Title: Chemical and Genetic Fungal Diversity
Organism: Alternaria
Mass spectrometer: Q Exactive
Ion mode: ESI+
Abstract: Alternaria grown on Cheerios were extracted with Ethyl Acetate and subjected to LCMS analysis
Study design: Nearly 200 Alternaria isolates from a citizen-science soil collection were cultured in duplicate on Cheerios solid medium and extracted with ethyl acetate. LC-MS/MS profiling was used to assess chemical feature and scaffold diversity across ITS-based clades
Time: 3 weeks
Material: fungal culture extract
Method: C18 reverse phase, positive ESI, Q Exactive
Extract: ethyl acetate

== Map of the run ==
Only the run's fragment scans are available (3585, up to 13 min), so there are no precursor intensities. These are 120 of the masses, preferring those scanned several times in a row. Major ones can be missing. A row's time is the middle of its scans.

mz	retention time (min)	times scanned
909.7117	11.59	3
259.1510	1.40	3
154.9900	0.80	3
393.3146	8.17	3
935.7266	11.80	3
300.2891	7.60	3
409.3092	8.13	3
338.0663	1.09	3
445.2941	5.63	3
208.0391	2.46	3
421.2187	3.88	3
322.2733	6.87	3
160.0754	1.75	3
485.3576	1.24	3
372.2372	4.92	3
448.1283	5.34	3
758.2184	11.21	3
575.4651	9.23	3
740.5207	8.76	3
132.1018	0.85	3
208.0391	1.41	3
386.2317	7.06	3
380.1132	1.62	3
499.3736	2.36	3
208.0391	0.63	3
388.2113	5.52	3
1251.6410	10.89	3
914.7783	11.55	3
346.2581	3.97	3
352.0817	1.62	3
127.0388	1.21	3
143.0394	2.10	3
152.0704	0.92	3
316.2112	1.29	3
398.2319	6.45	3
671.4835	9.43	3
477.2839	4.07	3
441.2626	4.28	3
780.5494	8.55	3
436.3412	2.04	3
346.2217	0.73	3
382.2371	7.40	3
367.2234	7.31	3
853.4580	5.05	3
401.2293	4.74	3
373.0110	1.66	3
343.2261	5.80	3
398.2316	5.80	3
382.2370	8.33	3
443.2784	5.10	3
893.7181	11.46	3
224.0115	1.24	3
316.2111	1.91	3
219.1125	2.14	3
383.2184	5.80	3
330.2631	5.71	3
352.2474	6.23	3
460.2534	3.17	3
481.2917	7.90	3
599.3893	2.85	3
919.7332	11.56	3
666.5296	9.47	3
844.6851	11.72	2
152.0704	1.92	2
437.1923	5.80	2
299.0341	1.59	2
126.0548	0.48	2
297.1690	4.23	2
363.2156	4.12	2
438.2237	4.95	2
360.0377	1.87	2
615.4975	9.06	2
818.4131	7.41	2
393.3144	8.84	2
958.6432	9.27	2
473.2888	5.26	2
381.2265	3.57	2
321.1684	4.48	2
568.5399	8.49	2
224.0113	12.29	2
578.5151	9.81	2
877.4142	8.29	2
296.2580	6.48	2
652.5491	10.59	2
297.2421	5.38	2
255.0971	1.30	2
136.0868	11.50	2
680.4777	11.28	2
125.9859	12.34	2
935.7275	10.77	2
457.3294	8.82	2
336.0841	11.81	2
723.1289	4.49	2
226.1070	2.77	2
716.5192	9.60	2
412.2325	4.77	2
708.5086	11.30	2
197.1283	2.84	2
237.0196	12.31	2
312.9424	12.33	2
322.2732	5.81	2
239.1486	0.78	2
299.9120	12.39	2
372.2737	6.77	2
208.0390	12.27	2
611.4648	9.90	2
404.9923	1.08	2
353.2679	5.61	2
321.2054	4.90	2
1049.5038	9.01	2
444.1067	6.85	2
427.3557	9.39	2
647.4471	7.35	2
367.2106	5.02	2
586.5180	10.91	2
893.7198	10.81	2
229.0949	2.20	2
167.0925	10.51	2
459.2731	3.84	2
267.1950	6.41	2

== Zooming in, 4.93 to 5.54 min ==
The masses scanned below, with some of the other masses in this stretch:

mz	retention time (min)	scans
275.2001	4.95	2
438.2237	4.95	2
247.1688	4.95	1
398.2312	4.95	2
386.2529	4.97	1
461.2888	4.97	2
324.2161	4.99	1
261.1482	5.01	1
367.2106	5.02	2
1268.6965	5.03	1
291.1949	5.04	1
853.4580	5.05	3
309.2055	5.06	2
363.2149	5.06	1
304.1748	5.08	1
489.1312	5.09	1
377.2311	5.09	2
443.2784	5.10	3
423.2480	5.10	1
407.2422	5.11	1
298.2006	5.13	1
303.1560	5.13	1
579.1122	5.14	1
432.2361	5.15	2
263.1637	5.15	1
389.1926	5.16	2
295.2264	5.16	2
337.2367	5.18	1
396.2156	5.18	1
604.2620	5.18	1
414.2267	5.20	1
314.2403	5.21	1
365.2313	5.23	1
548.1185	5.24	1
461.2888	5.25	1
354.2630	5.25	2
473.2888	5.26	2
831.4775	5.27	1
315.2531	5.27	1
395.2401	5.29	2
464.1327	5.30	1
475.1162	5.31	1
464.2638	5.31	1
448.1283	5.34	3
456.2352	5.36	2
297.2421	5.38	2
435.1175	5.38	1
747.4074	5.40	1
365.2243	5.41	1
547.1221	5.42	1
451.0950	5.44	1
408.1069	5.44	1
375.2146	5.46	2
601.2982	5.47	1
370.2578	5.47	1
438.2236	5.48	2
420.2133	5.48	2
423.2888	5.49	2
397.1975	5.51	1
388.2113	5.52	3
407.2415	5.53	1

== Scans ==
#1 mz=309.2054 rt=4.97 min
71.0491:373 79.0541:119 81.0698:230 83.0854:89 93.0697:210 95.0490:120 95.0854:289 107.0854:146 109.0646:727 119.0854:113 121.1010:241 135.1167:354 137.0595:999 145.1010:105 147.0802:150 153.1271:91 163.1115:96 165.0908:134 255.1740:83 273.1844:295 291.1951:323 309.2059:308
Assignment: Ion formula C18H29O4+; adduct and structure open.
Peak assignments: 309.2059 C18H29O4+ (precursor) | 291.1951 C18H27O3+ (loss of H2O) | 273.1844 C18H25O2+ (loss of 2 H2O) | 255.1740 C18H23O+ (loss of 3 H2O) | 165.0908 C10H13O2+ (loss of C8H16O2) | 163.1115 C11H15O+ (loss of C7H14O3) | 153.1271 C10H17O+ (loss of C8H12O3) | 147.0802 C10H11O+ (loss of C8H18O3) | 145.1010 C11H13+ (loss of C7H16O4) | 137.0595 C8H9O2+ (loss of C10H20O2) | 135.1167 C10H15+ (loss of C8H14O4) | 119.0854 C9H11+ (loss of C9H18O4) | 109.0646 C7H9O+ | 107.0854 C8H11+ | 95.0854 C7H11+ | 95.0490 C6H7O+ | 93.0697 C7H9+ | 83.0854 C6H11+ | 81.0698 C6H9+ | 79.0541 C6H7+ | 71.0491 C4H7O+

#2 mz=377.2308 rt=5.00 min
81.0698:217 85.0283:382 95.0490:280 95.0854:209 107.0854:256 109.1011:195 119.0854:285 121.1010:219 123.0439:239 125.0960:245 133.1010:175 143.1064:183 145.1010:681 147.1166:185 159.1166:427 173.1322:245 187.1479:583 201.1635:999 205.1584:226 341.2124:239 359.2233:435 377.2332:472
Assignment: Level 4: C22H33O5+.
Peak assignments: 377.2332 C22H33O5+ (precursor) | 205.1584 C14H21O+ (loss of C8H12O4) | 201.1635 C15H21+ (loss of C7H12O5) | 187.1479 C14H19+ (loss of C8H14O5) | 173.1322 C13H17+ | 159.1166 C12H15+ | 147.1166 C11H15+ | 145.1010 C11H13+ | 143.1064 C8H15O2+ | 133.1010 C10H13+ | 125.0960 C8H13O+ | 123.0439 C7H7O2+ | 119.0854 C9H11+ | 109.1011 C8H13+ | 107.0854 C8H11+ | 95.0854 C7H11+ | 95.0490 C6H7O+ | 85.0283 C4H5O2+ | 81.0698 C6H9+

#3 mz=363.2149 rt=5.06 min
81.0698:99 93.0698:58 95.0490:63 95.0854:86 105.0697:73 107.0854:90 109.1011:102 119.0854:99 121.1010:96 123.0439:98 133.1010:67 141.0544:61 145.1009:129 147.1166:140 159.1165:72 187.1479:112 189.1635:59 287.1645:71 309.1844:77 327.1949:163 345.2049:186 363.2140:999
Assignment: Ion formula C21H31O5+; adduct and structure open.
Peak assignments: 363.2140 C21H31O5+ (precursor) | 345.2049 C21H29O4+ (loss of H2O) | 327.1949 C21H27O3+ (loss of 2 H2O) | 309.1844 C21H25O2+ (loss of 3 H2O) | 287.1645 C18H23O3+ (loss of C3H8O2) | 189.1635 C14H21+ (loss of C7H10O5) | 187.1479 C14H19+ (loss of C7H12O5) | 159.1165 C12H15+ | 147.1166 C11H15+ | 145.1009 C11H13+ | 141.0544 C7H9O3+ | 133.1010 C10H13+ | 123.0439 C7H7O2+ | 119.0854 C9H11+ | 109.1011 C8H13+ | 107.0854 C8H11+ | 105.0697 C8H9+ | 95.0854 C7H11+ | 95.0490 C6H7O+ | 93.0698 C7H9+ | 81.0698 C6H9+

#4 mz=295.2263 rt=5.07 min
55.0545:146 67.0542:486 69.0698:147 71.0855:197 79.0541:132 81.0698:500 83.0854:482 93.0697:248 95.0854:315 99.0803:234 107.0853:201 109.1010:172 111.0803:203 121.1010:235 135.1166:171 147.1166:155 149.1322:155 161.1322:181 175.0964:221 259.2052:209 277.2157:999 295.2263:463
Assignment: Ion formula C18H31O3+; adduct and structure open.
Peak assignments: 295.2263 C18H31O3+ (precursor) | 277.2157 C18H29O2+ (loss of H2O) | 259.2052 C18H27O+ (loss of 2 H2O) | 161.1322 C12H17+ (loss of C6H14O3) | 149.1322 C11H17+ (loss of C7H14O3) | 147.1166 C11H15+ (loss of C7H16O3) | 135.1166 C10H15+ (loss of C8H16O3) | 111.0803 C7H11O+ (loss of C11H20O2) | 109.1010 C8H13+ (loss of C10H18O3) | 107.0853 C8H11+ (loss of C10H20O3) | 99.0803 C6H11O+ (loss of C12H20O2) | 95.0854 C7H11+ | 93.0697 C7H9+ | 83.0854 C6H11+ | 81.0698 C6H9+ | 79.0541 C6H7+ | 71.0855 C5H11+ | 69.0698 C5H9+ | 67.0542 C5H7+ | 55.0545 C4H7+

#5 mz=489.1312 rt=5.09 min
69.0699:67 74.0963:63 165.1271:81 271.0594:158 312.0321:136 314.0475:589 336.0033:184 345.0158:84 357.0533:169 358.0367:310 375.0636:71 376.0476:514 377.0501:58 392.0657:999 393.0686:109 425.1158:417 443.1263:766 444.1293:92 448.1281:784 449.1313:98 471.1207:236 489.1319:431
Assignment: Neutral losses: H2O to 471.1207, CH2O2 to 443.1263, CH2O2 + H2O to 425.1158. By mass alone: 165.1271 C11H17O+, 74.0963 C4H12N+, 69.0699 C5H9+. Ranked ion formulas (unconfirmed): C26H22ClN4O4+, score 0.16. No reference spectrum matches.

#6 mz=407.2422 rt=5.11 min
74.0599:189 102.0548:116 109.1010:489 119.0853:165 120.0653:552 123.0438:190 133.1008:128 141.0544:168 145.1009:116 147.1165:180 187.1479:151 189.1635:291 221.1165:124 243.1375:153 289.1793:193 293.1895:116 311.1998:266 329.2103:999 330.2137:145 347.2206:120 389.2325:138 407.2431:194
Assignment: C23H35O6+; most likely C23H34O6 as [M+H]+. No structure assigned.
Peak assignments: 407.2431 C23H35O6+ (precursor) | 389.2325 C23H33O5+ (loss of H2O) | 347.2206 C21H31O4+ (loss of C2H4O2) | 329.2103 C21H29O3+ (loss of C2H6O3) | 311.1998 C21H27O2+ | 293.1895 C21H25O+ | 289.1793 C18H25O3+ (loss of C5H10O3) | 243.1375 C16H19O2+ (loss of C7H16O4) | 221.1165 C13H17O3+ (loss of C10H18O3) | 189.1635 C14H21+ | 187.1479 C14H19+ | 147.1165 C11H15+ | 145.1009 C11H13+ | 141.0544 C7H9O3+ | 133.1008 C10H13+ | 123.0438 C7H7O2+ | 119.0853 C9H11+ | 109.1010 C8H13+

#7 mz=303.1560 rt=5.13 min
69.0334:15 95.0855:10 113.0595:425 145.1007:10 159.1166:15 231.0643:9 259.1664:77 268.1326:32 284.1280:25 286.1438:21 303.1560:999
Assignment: C16H24NaO4+; most likely C16H24O4 as [M+Na]+. No structure assigned.
Peak assignments: 303.1560 C16H24NaO4+ (precursor) | 259.1664 C15H24NaO2+ (loss of CO2) | 113.0595 C6H9O2+ (loss of C10H15NaO2)

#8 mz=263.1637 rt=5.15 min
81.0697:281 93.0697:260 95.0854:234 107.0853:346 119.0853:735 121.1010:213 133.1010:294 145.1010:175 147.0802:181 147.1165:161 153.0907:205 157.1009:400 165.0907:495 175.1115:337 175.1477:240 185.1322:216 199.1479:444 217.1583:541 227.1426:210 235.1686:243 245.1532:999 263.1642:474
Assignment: Ion formula C16H23O3+; adduct and structure open.
Peak assignments: 263.1642 C16H23O3+ (precursor) | 245.1532 C16H21O2+ (loss of H2O) | 235.1686 C15H23O2+ (loss of CO) | 227.1426 C16H19O+ (loss of 2 H2O) | 217.1583 C15H21O+ (loss of CH2O2) | 199.1479 C15H19+ (loss of CH2O2 + H2O) | 185.1322 C14H17+ (loss of C2H6O3) | 175.1477 C13H19+ (loss of C3H4O3) | 175.1115 C12H15O+ (loss of C4H8O2) | 165.0907 C10H13O2+ (loss of C6H10O) | 157.1009 C12H13+ (loss of C4H10O3) | 153.0907 C9H13O2+ (loss of C7H10O) | 147.1165 C11H15+ (loss of C5H8O3) | 147.0802 C10H11O+ (loss of C6H12O2) | 145.1010 C11H13+ (loss of C5H10O3) | 133.1010 C10H13+ (loss of C6H10O3) | 119.0853 C9H11+ (loss of C7H12O3) | 107.0853 C8H11+ (loss of C8H12O3) | 95.0854 C7H11+ (loss of C9H12O3) | 93.0697 C7H9+ (loss of C9H14O3) | 81.0697 C6H9+ (loss of C10H14O3)

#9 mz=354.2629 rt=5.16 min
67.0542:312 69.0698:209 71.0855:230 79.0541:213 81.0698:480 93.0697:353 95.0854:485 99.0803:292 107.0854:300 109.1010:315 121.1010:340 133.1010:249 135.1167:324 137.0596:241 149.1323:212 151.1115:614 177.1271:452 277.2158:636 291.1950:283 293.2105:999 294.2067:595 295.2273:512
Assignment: Ion formula C20H36NO4+; adduct and structure open.
Peak assignments: 295.2273 C18H31O3+ (loss of C2H5NO) | 294.2067 C17H28NO3+ (loss of C3H8O) | 293.2105 C18H29O3+ (loss of C2H7NO) | 291.1950 C18H27O3+ | 277.2158 C18H29O2+ (loss of C2H7NO2) | 177.1271 C12H17O+ (loss of C8H19NO3) | 151.1115 C10H15O+ | 149.1323 C11H17+ | 137.0596 C8H9O2+ | 135.1167 C10H15+ | 133.1010 C10H13+ | 109.1010 C8H13+ | 107.0854 C8H11+ | 99.0803 C6H11O+ | 95.0854 C7H11+ | 93.0697 C7H9+ | 81.0698 C6H9+ | 79.0541 C6H7+ | 71.0855 C5H11+ | 69.0698 C5H9+ | 67.0542 C5H7+

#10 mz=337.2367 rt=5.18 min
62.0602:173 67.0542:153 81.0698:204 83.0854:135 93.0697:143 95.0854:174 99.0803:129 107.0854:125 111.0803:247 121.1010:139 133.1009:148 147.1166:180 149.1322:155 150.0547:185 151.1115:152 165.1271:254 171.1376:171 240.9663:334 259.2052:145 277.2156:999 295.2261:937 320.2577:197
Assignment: C20H33O4+; most likely C20H32O4 as [M+H]+. No structure assigned. A better scan would help confirm this.
Peak assignments: 295.2261 C18H31O3+ (loss of C2H2O) | 277.2156 C18H29O2+ (loss of C2H4O2) | 259.2052 C18H27O+ (loss of C2H6O3) | 171.1376 C10H19O2+ (loss of C10H14O2) | 165.1271 C11H17O+ (loss of C9H16O3) | 151.1115 C10H15O+ (loss of C10H18O3) | 149.1322 C11H17+ (loss of C9H16O4) | 147.1166 C11H15+ (loss of C9H18O4) | 133.1009 C10H13+ | 111.0803 C7H11O+ | 107.0854 C8H11+ | 99.0803 C6H11O+ | 95.0854 C7H11+ | 93.0697 C7H9+ | 83.0854 C6H11+ | 81.0698 C6H9+ | 67.0542 C5H7+

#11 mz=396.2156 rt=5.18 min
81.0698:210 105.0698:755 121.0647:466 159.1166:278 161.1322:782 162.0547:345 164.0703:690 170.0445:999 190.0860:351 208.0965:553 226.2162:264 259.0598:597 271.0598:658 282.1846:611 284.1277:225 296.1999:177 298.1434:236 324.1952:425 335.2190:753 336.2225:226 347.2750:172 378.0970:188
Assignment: Best ion formula, uncertain: C24H30NO4+.
Peak assignments: 324.1952 C21H26NO2+ (loss of C3H4O2) | 298.1434 C18H20NO3+ (loss of C6H10O) | 296.1999 C20H26NO+ (loss of C4H4O3) | 284.1277 C17H18NO3+ (loss of C7H12O) | 282.1846 C19H24NO+ (loss of C5H6O3) | 208.0965 C11H14NO3+ (loss of C13H16O) | 190.0860 C11H12NO2+ | 170.0445 C7H8NO4+ | 164.0703 C9H10NO2+ | 162.0547 C9H8NO2+ | 161.1322 C12H17+ | 159.1166 C12H15+ | 121.0647 C8H9O+ | 105.0698 C8H9+ | 81.0698 C6H9+

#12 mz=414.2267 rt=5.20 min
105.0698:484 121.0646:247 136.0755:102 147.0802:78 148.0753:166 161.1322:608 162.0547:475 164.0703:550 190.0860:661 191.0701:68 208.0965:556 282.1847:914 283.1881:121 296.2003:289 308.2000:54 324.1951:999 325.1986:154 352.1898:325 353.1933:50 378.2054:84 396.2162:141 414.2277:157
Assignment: Ion formula C24H32NO5+; adduct and structure open.
Peak assignments: 414.2277 C24H32NO5+ (precursor) | 396.2162 C24H30NO4+ (loss of H2O) | 378.2054 C24H28NO3+ (loss of 2 H2O) | 352.1898 C22H26NO3+ (loss of C2H6O2) | 324.1951 C21H26NO2+ (loss of C3H6O3) | 308.2000 C21H26NO+ (loss of C3H6O4) | 296.2003 C20H26NO+ (loss of C4H6O4) | 282.1847 C19H24NO+ (loss of C5H8O4) | 208.0965 C11H14NO3+ | 191.0701 C11H11O3+ | 190.0860 C11H12NO2+ | 164.0703 C9H10NO2+ | 162.0547 C9H8NO2+ | 161.1322 C12H17+ | 148.0753 C9H10NO+ | 147.0802 C10H11O+ | 136.0755 C8H10NO+ | 121.0646 C8H9O+ | 105.0698 C8H9+

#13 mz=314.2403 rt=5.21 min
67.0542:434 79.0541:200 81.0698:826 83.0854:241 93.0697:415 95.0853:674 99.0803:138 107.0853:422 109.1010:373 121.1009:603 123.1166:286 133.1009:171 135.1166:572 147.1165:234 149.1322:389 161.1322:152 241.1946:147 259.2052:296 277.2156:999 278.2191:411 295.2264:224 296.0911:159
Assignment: Best ion formula, uncertain: C18H33O4+. What was isolated is the M+1 isotope of that ion.

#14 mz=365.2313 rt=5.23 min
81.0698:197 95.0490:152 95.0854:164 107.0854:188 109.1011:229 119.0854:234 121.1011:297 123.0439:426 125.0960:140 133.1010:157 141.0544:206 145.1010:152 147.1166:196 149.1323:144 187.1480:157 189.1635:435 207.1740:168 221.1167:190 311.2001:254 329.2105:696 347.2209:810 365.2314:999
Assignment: Ion formula C21H33O5+; adduct and structure open.
Peak assignments: 365.2314 C21H33O5+ (precursor) | 347.2209 C21H31O4+ (loss of H2O) | 329.2105 C21H29O3+ (loss of 2 H2O) | 311.2001 C21H27O2+ (loss of 3 H2O) | 221.1167 C13H17O3+ (loss of C8H16O2) | 207.1740 C14H23O+ (loss of C7H10O4) | 189.1635 C14H21+ (loss of C7H12O5) | 187.1480 C14H19+ (loss of C7H14O5) | 149.1323 C11H17+ | 147.1166 C11H15+ | 145.1010 C11H13+ | 141.0544 C7H9O3+ | 133.1010 C10H13+ | 125.0960 C8H13O+ | 123.0439 C7H7O2+ | 119.0854 C9H11+ | 109.1011 C8H13+ | 107.0854 C8H11+ | 95.0854 C7H11+ | 95.0490 C6H7O+ | 81.0698 C6H9+

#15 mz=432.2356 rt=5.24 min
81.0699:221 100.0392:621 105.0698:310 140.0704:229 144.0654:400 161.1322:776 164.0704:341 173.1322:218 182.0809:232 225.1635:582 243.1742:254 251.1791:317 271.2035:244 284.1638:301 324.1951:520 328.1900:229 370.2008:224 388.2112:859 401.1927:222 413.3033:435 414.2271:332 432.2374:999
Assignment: C24H34NO6+; most likely C24H33NO6 as [M+H]+. No structure assigned.
Peak assignments: 432.2374 C24H34NO6+ (precursor) | 414.2271 C24H32NO5+ (loss of H2O) | 388.2112 C22H30NO5+ (loss of C2H4O) | 370.2008 C22H28NO4+ (loss of C2H6O2) | 328.1900 C20H26NO3+ (loss of C4H8O3) | 324.1951 C21H26NO2+ (loss of C3H8O4) | 284.1638 C18H22NO2+ (loss of C6H12O4) | 251.1791 C19H23+ (loss of C5H11NO6) | 243.1742 C17H23O+ (loss of C7H11NO5) | 225.1635 C17H21+ | 182.0809 C9H12NO3+ | 173.1322 C13H17+ | 164.0704 C9H10NO2+ | 161.1322 C12H17+ | 144.0654 C6H10NO3+ | 140.0704 C7H10NO2+ | 105.0698 C8H9+ | 100.0392 C4H6NO2+ | 81.0699 C6H9+

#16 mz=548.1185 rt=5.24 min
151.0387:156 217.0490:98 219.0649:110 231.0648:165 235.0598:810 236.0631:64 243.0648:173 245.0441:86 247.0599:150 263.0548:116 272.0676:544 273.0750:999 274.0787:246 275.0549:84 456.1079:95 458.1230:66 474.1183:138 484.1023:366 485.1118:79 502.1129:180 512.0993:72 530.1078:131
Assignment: Neutral losses: H2O to 530.1078, CH2O2 to 502.1129, CH2O2 + H2O to 484.1023, C2H2O3 to 474.1183. Ranked ion formulas (unconfirmed): C23H27NNaO11S+, score 0.22; C16H26N3O18+, score 0.20. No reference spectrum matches.

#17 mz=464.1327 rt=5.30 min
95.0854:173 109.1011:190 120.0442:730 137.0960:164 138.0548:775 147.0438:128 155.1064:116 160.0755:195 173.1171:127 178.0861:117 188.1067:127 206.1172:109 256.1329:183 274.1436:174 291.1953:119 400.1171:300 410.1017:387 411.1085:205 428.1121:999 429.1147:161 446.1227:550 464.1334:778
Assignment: Best ion formula, uncertain: C25H22NO8+.
Peak assignments: 464.1334 C25H22NO8+ (precursor) | 446.1227 C25H20NO7+ (loss of H2O) | 428.1121 C25H18NO6+ (loss of 2 H2O) | 411.1085 C25H17NO5+• | 410.1017 C25H16NO5+ (loss of 3 H2O) | 400.1171 C24H18NO5+ (loss of CH2O2 + H2O) | 188.1067 C12H14NO+ | 178.0861 C10H12NO2+ | 160.0755 C10H10NO+ | 147.0438 C9H7O2+ | 138.0548 C7H8NO2+ | 137.0960 C9H13O+ | 120.0442 C7H6NO+ | 109.1011 C8H13+ | 95.0854 C7H11+

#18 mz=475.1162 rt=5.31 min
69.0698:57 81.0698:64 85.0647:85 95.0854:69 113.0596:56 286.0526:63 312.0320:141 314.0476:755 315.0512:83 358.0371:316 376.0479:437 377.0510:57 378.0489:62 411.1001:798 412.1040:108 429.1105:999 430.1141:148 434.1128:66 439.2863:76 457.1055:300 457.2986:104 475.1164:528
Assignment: Neutral losses: H2O to 457.1055, CH2O2 to 429.1105, CH2O2 + H2O to 411.1001. By mass alone: 113.0596 C6H9O2+, 95.0854 C7H11+, 85.0647 C5H9O+, 81.0698 C6H9+, 69.0698 C5H9+. No formula scored well. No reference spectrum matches.

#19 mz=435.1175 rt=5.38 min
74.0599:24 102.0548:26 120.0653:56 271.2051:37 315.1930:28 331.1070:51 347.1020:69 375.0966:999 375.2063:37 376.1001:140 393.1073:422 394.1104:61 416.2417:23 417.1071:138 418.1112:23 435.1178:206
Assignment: Neutral losses: H2O to 417.1071, C2H2O to 393.1073, C2H4O2 to 375.0966. Ranked ion formulas (unconfirmed): C23H19N2O7+, score 0.77. If right, neutral C23H18N2O7, [M+H]+. Assuming C23H19N2O7+: fragment formulas: 417.1071 C23H17N2O6+, 393.1073 C21H17N2O6+, 375.0966 C21H15N2O5+, 347.1020 C20H15N2O4+, 331.1070 C20H15N2O3+. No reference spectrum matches.

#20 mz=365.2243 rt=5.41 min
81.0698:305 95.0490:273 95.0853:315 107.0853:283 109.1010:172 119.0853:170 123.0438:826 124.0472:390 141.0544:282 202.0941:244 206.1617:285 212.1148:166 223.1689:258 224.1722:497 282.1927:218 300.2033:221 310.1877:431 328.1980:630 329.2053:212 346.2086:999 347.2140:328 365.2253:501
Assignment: By mass alone: 141.0544 C7H9O3+, 123.0438 C7H7O2+, 119.0853 C9H11+, 109.1010 C8H13+, 107.0853 C8H11+, 95.0853 C7H11+, 95.0490 C6H7O+, 81.0698 C6H9+. No formula scored well. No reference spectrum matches.

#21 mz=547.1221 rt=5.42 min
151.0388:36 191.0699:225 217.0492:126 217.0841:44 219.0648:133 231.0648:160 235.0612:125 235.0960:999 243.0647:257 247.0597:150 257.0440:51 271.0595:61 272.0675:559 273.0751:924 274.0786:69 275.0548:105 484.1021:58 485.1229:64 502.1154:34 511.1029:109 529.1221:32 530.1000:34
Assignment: Best ion formula, uncertain: C29H23O11+. Likely class: Naphthopyrans.
Peak assignments: 511.1029 C29H19O9+ (loss of 2 H2O) | 485.1229 C28H21O8+ (loss of CH2O3) | 275.0548 C14H11O6+ | 273.0751 C15H13O5+ | 272.0675 C15H12O5+• | 271.0595 C15H11O5+ | 257.0440 C14H9O5+ | 247.0597 C13H11O5+ | 243.0647 C14H11O4+ | 235.0960 C13H15O4+ | 231.0648 C13H11O4+ | 219.0648 C12H11O4+ | 217.0492 C12H9O4+ | 191.0699 C11H11O3+

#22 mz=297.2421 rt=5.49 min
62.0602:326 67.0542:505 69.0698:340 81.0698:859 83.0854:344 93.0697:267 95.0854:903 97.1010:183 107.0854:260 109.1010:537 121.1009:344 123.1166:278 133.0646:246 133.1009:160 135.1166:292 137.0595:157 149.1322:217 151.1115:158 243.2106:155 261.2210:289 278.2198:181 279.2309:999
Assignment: A weak lead: FA 18:1;O2, C18H34O4, [M+H-H2O]+.
Peak assignments: 279.2309 C18H31O2+ (loss of H2O) | 261.2210 C18H29O+ (loss of 2 H2O) | 243.2106 C18H27+ (loss of 3 H2O) | 151.1115 C10H15O+ (loss of C8H18O2) | 149.1322 C11H17+ (loss of C7H16O3) | 137.0595 C8H9O2+ | 135.1166 C10H15+ (loss of C8H18O3) | 133.1009 C10H13+ | 133.0646 C9H9O+ | 123.1166 C9H15+ (loss of C9H18O3) | 109.1010 C8H13+ (loss of C10H20O3) | 107.0854 C8H11+ (loss of C10H22O3) | 97.1010 C7H13+ | 95.0854 C7H11+ | 93.0697 C7H9+ | 83.0854 C6H11+ | 81.0698 C6H9+ | 69.0698 C5H9+ | 67.0542 C5H7+

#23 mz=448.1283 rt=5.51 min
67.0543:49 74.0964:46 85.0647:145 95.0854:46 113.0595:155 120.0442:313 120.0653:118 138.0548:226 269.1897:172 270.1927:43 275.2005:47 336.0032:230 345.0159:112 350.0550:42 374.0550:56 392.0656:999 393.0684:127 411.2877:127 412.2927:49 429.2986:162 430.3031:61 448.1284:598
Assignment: Neutral losses: C4H8 to 392.0656. By mass alone: 138.0548 C7H8NO2+, 120.0653 C4H10NO3+, 113.0595 C6H9O2+, 85.0647 C5H9O+. No formula scored well. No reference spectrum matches.

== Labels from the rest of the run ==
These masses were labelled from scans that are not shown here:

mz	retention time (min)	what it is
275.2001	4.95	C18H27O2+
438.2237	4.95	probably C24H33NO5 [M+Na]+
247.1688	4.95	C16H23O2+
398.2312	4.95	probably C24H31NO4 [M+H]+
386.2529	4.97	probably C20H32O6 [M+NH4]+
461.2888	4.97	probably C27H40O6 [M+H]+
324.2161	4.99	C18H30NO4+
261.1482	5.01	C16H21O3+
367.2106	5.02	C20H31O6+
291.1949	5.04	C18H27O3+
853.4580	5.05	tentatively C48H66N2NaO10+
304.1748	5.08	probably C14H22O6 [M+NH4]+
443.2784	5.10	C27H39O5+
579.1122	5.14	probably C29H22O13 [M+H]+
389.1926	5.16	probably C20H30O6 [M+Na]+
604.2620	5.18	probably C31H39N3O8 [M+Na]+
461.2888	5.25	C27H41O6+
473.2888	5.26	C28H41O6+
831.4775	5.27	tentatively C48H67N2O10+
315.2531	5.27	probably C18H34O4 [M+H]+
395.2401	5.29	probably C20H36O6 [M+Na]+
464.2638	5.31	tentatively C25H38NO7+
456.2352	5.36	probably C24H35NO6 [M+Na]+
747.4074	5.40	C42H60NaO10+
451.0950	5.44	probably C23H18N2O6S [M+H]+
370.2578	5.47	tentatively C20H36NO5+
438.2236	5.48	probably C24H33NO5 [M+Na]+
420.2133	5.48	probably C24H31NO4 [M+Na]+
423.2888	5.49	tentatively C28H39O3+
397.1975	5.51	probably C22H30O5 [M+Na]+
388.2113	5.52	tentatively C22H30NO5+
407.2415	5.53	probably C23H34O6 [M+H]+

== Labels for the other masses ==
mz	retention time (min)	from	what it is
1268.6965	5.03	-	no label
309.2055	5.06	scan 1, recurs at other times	C18H29O4+ (perhaps background, or a peak's tail)
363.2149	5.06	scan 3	C21H31O5+
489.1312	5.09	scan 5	no label
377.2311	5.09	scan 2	C22H33O5+
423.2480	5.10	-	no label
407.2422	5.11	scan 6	probably C23H34O6 [M+H]+
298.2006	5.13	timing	probably [M+NH4]+ of the molecule that gives 303.1560 (C16H24O4)
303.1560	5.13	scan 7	probably C16H24O4 [M+Na]+
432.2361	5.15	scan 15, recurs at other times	probably C24H33NO6 [M+H]+ (perhaps background, or a peak's tail)
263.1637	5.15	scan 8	C16H23O3+
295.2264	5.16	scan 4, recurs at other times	C18H31O3+ (perhaps background, or a peak's tail)
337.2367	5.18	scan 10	probably C20H32O4 [M+H]+
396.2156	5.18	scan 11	tentatively C24H30NO4+
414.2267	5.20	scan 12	C24H32NO5+
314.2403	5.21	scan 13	perhaps an isotope peak of C18H33O4+
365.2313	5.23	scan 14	C21H33O5+
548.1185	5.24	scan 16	no label
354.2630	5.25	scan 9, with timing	probably [M+NH4]+ of the molecule that gives 337.2367 (C20H32O4)
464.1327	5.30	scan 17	tentatively C25H22NO8+
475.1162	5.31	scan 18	no label
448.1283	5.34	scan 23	no label
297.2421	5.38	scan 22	tentatively FA 18:1;O2, C18H34O4 [M+H-H2O]+
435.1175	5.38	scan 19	no label
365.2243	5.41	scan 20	no label
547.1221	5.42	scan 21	tentatively C29H23O11+
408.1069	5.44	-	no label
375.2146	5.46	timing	probably [M+H]+ of the molecule that gives 397.1975 (C22H30O5)
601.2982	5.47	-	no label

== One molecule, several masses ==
- At 5.13 min, 2 masses probably come from one molecule, C16H24O4: 303.1560 [M+Na]+ and 298.2006 [M+NH4]+.
- At 5.18 min, 2 masses probably come from one molecule, C20H32O4: 337.2367 [M+H]+ and 354.2630 [M+NH4]+.
- At 5.51 min, 2 masses probably come from one molecule, C22H30O5: 397.1975 [M+Na]+ and 375.2146 [M+H]+.